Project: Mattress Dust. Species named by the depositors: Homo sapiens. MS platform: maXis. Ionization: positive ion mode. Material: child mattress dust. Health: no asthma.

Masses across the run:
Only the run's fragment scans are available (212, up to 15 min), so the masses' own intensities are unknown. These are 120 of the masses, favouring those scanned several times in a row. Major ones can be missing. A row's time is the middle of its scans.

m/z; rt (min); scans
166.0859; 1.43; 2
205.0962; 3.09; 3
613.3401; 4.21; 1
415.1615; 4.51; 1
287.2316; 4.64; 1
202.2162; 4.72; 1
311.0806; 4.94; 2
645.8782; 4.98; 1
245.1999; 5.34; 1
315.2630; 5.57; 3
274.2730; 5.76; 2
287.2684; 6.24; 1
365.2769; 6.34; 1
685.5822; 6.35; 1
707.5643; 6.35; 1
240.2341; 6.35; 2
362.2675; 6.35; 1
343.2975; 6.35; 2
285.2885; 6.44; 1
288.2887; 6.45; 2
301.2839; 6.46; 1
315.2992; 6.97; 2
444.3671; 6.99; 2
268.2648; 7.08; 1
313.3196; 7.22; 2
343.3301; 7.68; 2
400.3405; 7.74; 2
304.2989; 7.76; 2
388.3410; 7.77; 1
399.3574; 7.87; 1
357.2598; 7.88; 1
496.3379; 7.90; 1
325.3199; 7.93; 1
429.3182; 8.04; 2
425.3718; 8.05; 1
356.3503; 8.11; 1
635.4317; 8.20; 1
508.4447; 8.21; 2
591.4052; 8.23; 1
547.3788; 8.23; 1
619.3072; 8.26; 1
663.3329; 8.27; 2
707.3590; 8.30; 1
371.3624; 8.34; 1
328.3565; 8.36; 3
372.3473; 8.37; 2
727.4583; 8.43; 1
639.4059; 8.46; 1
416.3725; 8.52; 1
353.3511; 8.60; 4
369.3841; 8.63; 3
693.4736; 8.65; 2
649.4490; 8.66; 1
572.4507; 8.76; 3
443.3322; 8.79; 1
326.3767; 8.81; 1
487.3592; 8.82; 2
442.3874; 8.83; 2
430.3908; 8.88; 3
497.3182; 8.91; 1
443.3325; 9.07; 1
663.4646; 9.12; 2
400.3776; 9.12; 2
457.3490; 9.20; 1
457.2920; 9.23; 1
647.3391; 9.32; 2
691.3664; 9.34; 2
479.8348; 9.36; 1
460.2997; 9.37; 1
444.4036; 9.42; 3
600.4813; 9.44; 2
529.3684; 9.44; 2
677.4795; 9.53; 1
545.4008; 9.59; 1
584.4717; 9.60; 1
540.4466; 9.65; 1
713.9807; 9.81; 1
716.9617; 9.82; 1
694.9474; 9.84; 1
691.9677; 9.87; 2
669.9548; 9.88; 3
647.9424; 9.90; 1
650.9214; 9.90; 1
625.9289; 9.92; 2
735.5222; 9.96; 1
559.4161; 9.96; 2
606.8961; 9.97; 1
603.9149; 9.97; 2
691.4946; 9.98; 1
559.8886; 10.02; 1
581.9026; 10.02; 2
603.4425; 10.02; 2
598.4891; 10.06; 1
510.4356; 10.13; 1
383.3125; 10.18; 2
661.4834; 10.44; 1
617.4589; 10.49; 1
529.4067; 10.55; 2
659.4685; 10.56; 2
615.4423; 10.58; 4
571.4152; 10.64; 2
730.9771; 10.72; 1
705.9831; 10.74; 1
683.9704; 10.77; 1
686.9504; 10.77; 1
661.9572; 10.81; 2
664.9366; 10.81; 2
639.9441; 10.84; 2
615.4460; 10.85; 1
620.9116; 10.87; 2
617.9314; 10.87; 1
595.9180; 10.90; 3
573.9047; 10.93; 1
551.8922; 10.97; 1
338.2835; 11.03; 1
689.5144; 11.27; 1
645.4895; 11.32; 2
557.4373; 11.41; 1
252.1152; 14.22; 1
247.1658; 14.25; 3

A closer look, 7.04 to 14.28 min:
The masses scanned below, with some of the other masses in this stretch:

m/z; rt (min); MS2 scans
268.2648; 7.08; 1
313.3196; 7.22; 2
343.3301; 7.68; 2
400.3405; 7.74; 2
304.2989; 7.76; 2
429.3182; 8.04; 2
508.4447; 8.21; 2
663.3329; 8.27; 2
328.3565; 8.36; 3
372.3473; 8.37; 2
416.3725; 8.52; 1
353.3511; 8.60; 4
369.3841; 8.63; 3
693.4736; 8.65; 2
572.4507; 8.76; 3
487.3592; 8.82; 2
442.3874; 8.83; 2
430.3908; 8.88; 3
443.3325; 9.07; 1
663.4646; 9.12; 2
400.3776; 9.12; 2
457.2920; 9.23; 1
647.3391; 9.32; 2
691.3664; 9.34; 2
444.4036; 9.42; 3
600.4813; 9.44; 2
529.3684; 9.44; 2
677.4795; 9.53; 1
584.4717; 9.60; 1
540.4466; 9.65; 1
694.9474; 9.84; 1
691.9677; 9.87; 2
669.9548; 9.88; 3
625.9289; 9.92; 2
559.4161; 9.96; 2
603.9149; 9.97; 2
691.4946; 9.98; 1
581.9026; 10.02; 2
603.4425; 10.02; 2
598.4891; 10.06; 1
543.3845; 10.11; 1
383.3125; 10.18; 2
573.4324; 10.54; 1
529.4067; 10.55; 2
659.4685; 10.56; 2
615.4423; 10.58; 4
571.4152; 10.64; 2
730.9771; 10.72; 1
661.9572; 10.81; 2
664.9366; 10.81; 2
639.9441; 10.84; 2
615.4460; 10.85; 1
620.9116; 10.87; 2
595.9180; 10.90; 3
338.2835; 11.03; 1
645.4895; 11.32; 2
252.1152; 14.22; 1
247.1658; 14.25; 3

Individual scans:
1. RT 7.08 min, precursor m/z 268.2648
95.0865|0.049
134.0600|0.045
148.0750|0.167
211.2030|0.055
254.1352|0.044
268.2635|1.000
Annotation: Best ion formula, uncertain: C17H34NO+. A better scan would help confirm this.

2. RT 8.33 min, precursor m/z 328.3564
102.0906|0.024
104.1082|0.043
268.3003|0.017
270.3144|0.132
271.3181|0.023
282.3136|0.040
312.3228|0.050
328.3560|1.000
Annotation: Neutral losses: C2H6O to 282.3136. Peaks explained: 312.3228 C20H42NO+, 270.3144 C18H40N+. C21H46NO+; most likely C21H46NO as [M]+. No structure assigned.
Candidates for C21H46NO [M]+, with the chance of each:
- hexadecyl-(3-hydroxypropyl)-dimethylazanium, CCCCCCCCCCCCCCCC[N+](C)(C)CCCO, p=0.17
- hexadecyl-(2-methoxyethyl)-dimethylazanium, CCCCCCCCCCCCCCCC[N+](C)(C)CCOC, p=0.04
- none of these, p=0.79

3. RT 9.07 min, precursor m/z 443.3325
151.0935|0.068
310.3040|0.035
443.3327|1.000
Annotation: Composition C23H48NaO6+; not identified further. Another ion of the same compound would help confirm this.

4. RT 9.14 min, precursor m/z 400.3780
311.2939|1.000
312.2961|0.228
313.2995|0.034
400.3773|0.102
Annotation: [M]+ of C24H50NO3; a weak lead is 2-hydroxyethyl-dimethyl-(2-octadecanoyloxyethyl)azanium, CCCCCCCCCCCCCCCCCC(=O)OCC[N+](C)(C)CCO or something close to it.

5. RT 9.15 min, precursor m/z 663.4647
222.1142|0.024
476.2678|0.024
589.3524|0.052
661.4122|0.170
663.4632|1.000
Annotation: Best ion formula, uncertain: C33H68NaO11+. Another ion of the same compound would help confirm this.

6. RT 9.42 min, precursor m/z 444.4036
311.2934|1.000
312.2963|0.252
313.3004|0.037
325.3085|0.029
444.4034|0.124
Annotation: Best ion formula, uncertain: C26H54NO4+.
Candidates for C26H54NO4 [M]+, with the chance of each:
- CCCCCCCCCCCCCCCCCC(=O)OCC[N+](C)(C)CCOCCO (in silico), p=0.11
- none of these, p=0.89

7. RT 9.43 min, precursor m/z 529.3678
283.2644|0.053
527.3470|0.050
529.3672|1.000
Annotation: C29H53O8+; most likely C29H52O8 as [M+H]+. No structure assigned. A better scan would help confirm this.
Candidates for C29H52O8 [M+H]+, with the chance of each:
- [3-hexanoyloxy-2,2-bis(hexanoyloxymethyl)propyl] hexanoate, CCCCCC(=O)OCC(COC(=O)CCCCC)(COC(=O)CCCCC)COC(=O)CCCCC, p=0.37
- none of these, p=0.63

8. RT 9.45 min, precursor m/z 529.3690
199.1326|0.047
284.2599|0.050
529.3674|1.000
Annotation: Best ion formula, uncertain: C29H53O8+. A better scan would help confirm this.

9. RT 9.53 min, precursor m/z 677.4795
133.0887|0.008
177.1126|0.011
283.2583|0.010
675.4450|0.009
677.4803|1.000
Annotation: Composition C34H70NaO11+; not identified further. Another ion of the same compound would help confirm this.

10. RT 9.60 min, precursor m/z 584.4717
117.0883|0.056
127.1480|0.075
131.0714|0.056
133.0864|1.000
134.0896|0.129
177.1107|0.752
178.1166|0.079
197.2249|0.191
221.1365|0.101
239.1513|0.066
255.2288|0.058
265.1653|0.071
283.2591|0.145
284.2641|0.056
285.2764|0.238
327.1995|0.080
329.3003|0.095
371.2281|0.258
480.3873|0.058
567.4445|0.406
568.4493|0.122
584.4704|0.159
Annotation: Neutral losses: NH3 to 567.4445. Fragments: 567.4445 C30H63O9+, 371.2281 C16H35O9+, 177.1107 C8H17O4+, 133.0864 C6H13O3+. [M+NH4]+ of C30H62O9; a weak lead is CCCCCCCCCCCCCCOCCOCCOCCOCCOCCOCCOCCOCCO or something close to it.

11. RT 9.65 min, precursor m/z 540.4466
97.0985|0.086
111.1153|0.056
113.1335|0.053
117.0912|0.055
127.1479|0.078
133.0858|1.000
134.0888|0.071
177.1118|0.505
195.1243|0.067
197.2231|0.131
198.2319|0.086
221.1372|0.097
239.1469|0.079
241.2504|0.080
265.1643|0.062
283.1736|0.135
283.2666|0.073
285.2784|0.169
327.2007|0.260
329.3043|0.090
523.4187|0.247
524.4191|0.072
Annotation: Neutral losses: NH3 to 523.4187. C28H62NO8+; most likely C28H58O8 as [M+NH4]+. No structure assigned. Class: Organooxygen compounds. A better scan would help confirm this.
Candidates for C28H58O8 [M+NH4]+, with the chance of each:
- CCCCCCCCCCCCCCOCCOCCOCCOCCOCCOCCOCCO, p=0.36
- none of these, p=0.64

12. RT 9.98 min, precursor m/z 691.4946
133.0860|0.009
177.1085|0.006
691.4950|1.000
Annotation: C35H72NaO11+; most likely C35H72O11 as [M+Na]+. No structure assigned. Another ion of the same compound would help confirm this.

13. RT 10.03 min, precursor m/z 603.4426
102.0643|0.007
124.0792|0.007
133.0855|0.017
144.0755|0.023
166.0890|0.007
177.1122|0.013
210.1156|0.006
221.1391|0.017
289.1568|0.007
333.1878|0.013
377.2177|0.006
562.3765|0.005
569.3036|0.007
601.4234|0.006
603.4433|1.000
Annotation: Fragments: 377.2177 C16H34NaO8+, 333.1878 C14H30NaO7+. C31H64NaO9+; most likely C31H64O9 as [M+Na]+. No structure assigned.
Candidates for C31H64O9 [M+Na]+, with the chance of each:
- CCCCCCCCCCCCCCCOCCOCCOCCOCCOCCOCCOCCOCCO, p=0.27
- CCCCCCCCCCCCCOCCOCCOCCOCCOCCOCCOCCOCCOCC, p=0.16
- CCCCCCCCCCCCOCC(C)OCC(C)OCC(C)OCCOCCOCCOCCOCCO, p=0.04
- none of these, p=0.53

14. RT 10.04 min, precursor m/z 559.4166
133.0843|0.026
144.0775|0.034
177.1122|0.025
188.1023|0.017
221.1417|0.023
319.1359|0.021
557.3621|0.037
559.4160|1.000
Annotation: Best ion formula, uncertain: C29H60NaO8+. A better scan would help confirm this.
Candidates for C29H60O8 [M+Na]+, with the chance of each:
- CCCCCCCCCCCCCOCCOCCOCCOCCOCCOCCOCCOCC, p=0.23
- CCCCCCCCCCCCCCCOCCOCCOCCOCCOCCOCCOCCO, p=0.09
- none of these, p=0.68

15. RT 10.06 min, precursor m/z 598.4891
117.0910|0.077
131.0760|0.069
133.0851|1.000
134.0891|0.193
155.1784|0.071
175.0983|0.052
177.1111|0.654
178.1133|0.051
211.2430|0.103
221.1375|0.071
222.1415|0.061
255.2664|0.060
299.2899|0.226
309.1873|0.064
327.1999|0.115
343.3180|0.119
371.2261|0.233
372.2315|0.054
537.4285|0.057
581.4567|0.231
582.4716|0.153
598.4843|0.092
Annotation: Elutes with scan 13, and the two masses fit one molecule, C31H64O9, as [M+Na]+ there and [M+NH4]+ here. Assigned product ions: 581.4567 C31H65O9+, 371.2261 C16H35O9+, 327.1999 C14H31O8+. [M+NH4]+ of C31H64O9; a weak lead is CCCCCCCCCCCCCCCOCCOCCOCCOCCOCCOCCOCCOCCO or something close to it. Class: Organooxygen compounds.
Candidates for C31H64O9 [M+NH4]+, with the chance of each:
- CCCCCCCCCCCCCCCOCCOCCOCCOCCOCCOCCOCCOCCO, p=0.41
- none of these, p=0.59

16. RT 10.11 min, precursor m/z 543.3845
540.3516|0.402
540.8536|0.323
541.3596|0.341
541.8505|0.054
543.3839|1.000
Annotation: Composition C28H56NaO8+; not identified further. Another ion of the same compound would help confirm this. Much of the strong signal is not assigned to this ion.

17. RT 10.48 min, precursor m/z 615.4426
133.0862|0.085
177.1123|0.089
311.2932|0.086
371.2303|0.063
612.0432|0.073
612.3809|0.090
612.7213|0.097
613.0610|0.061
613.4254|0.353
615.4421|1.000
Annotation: Best ion formula, uncertain: C32H64NaO9+. Another ion of the same compound would help confirm this.

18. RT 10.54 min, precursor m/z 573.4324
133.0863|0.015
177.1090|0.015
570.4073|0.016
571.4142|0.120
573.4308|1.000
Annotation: Best ion formula, uncertain: C30H62NaO8+. A better scan would help confirm this.

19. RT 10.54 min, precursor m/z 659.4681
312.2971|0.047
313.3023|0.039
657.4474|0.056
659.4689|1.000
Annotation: Best ion formula, uncertain: C34H68NaO10+. A better scan would help confirm this.

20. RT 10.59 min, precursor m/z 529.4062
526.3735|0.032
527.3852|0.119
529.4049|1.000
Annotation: Composition C28H58NaO7+; not identified further. Another ion of the same compound would help confirm this.

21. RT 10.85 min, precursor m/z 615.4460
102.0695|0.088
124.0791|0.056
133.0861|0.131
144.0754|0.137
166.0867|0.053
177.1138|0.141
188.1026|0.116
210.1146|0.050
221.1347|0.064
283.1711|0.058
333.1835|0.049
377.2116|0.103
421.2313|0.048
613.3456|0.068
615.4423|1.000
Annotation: [M+Na]+ of C32H64O9; a weak lead is CCCCCCCCCCCCCCCCCC(=O)OCCOCCOCCOCCOCCOCCOCCO or something close to it. Another ion of the same compound would help confirm this.

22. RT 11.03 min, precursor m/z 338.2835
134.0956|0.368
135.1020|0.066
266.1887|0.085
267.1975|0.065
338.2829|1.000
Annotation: Assigned product ions: 266.1887 C19H24N+, 134.0956 C9H12N+. [M+H]+ of C24H35N, probably CC(C)(C)CC(C)(C)c1ccc(Nc2ccc(C(C)(C)C)cc2)cc1.
Candidates for C24H35N [M+H]+, with the chance of each:
- CC(C)(C)CC(C)(C)c1ccc(Nc2ccc(C(C)(C)C)cc2)cc1, p=0.75
- none of these, p=0.25

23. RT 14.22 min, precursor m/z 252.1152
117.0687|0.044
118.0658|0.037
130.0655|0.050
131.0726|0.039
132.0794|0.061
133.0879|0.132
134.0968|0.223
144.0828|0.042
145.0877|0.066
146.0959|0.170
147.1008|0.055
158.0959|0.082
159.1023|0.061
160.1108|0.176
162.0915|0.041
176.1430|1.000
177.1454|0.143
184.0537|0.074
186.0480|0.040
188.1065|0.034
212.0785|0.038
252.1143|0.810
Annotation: Tentative formulas, best first: C14H19ClNO+, score 0.30; C12H18N3OS+, score 0.12.

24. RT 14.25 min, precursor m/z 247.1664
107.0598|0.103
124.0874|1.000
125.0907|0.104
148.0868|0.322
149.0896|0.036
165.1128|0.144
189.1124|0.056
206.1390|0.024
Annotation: Assigned product ions: 148.0868 C8H10N3+, 124.0874 C6H10N3+. Best ion formula, uncertain: C12H19N6+.

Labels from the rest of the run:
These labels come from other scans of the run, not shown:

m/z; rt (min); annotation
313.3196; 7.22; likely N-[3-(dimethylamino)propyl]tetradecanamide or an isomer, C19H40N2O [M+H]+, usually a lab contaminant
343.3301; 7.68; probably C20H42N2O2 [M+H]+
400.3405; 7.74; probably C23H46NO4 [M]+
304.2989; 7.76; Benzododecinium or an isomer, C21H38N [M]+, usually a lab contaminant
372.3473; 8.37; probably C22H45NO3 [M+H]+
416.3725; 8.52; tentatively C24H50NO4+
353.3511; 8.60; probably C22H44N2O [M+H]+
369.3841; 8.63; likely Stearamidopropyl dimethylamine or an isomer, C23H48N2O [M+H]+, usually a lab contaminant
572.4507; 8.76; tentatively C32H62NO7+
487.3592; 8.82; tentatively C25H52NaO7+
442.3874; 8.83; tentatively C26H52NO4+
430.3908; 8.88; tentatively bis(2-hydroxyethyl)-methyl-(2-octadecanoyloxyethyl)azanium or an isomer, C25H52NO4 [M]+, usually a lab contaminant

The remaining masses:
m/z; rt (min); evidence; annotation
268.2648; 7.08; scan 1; tentatively C17H34NO+
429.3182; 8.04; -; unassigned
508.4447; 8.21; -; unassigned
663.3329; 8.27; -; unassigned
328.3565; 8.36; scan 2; probably C21H46NO [M]+
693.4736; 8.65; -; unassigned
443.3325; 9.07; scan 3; probably C23H48NaO6+
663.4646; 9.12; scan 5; tentatively C33H68NaO11+
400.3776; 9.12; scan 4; tentatively 2-hydroxyethyl-dimethyl-(2-octadecanoyloxyethyl)azanium or an isomer, C24H50NO3 [M]+, usually a lab contaminant
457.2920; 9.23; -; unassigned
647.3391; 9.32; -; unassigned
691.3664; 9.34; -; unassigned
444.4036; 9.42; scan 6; tentatively C26H54NO4+
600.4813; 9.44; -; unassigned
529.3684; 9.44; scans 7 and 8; probably C29H52O8 [M+H]+
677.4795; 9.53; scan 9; probably C34H70NaO11+
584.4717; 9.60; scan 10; tentatively CCCCCCCCCCCCCCOCCOCCOCCOCCOCCOCCOCCOCCO or an isomer, C30H62O9 [M+NH4]+, usually a lab contaminant
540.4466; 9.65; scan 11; probably C28H58O8 [M+NH4]+
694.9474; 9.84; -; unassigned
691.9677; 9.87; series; likely a PEG-type polymer or detergent, one of a series with steps of C2H4O
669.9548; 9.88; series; likely a PEG-type polymer or detergent, one of a series with steps of C2H4O
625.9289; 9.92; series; likely a PEG-type polymer or detergent, one of a series with steps of C2H4O
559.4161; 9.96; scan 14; tentatively C29H60NaO8+
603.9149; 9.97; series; likely a PEG-type polymer or detergent, one of a series with steps of C2H4O
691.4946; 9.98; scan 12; probably C35H72O11 [M+Na]+
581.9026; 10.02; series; likely a PEG-type polymer or detergent, one of a series with steps of C2H4O
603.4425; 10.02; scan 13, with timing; probably [M+Na]+ of the molecule that gives 598.4891 (tentatively CCCCCCCCCCCCCCCOCCOCCOCCOCCOCCOCCOCCOCCO or an isomer), usually a lab contaminant
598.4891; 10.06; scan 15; tentatively CCCCCCCCCCCCCCCOCCOCCOCCOCCOCCOCCOCCOCCO or an isomer, C31H64O9 [M+NH4]+, usually a lab contaminant
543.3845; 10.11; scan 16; probably C28H56NaO8+ (the spectrum may be mixed)
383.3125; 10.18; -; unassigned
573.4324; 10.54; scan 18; tentatively C30H62NaO8+
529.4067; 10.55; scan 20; probably C28H58NaO7+
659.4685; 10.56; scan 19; tentatively C34H68NaO10+
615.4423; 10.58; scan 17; tentatively C32H64NaO9+
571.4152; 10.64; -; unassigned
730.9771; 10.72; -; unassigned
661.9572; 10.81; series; likely a PEG-type polymer or detergent, one of a series with steps of C2H4O
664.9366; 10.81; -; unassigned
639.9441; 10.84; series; likely a PEG-type polymer or detergent, one of a series with steps of C2H4O
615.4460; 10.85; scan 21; tentatively CCCCCCCCCCCCCCCCCC(=O)OCCOCCOCCOCCOCCOCCOCCO or an isomer, C32H64O9 [M+Na]+, usually a lab contaminant
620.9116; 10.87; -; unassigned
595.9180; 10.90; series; likely a PEG-type polymer or detergent, one of a series with steps of C2H4O
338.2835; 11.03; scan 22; likely CC(C)(C)CC(C)(C)c1ccc(Nc2ccc(C(C)(C)C)cc2)cc1, C24H35N [M+H]+, usually a lab contaminant
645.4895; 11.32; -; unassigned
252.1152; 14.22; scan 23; unassigned
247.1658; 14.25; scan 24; tentatively C12H19N6+

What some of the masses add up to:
- At 10.06 min, 2 masses probably come from one molecule, tentatively CCCCCCCCCCCCCCCOCCOCCOCCOCCOCCOCCOCCOCCO or an isomer (C31H64O9), usually a lab contaminant: 598.4891 [M+NH4]+ and 603.4425 [M+Na]+.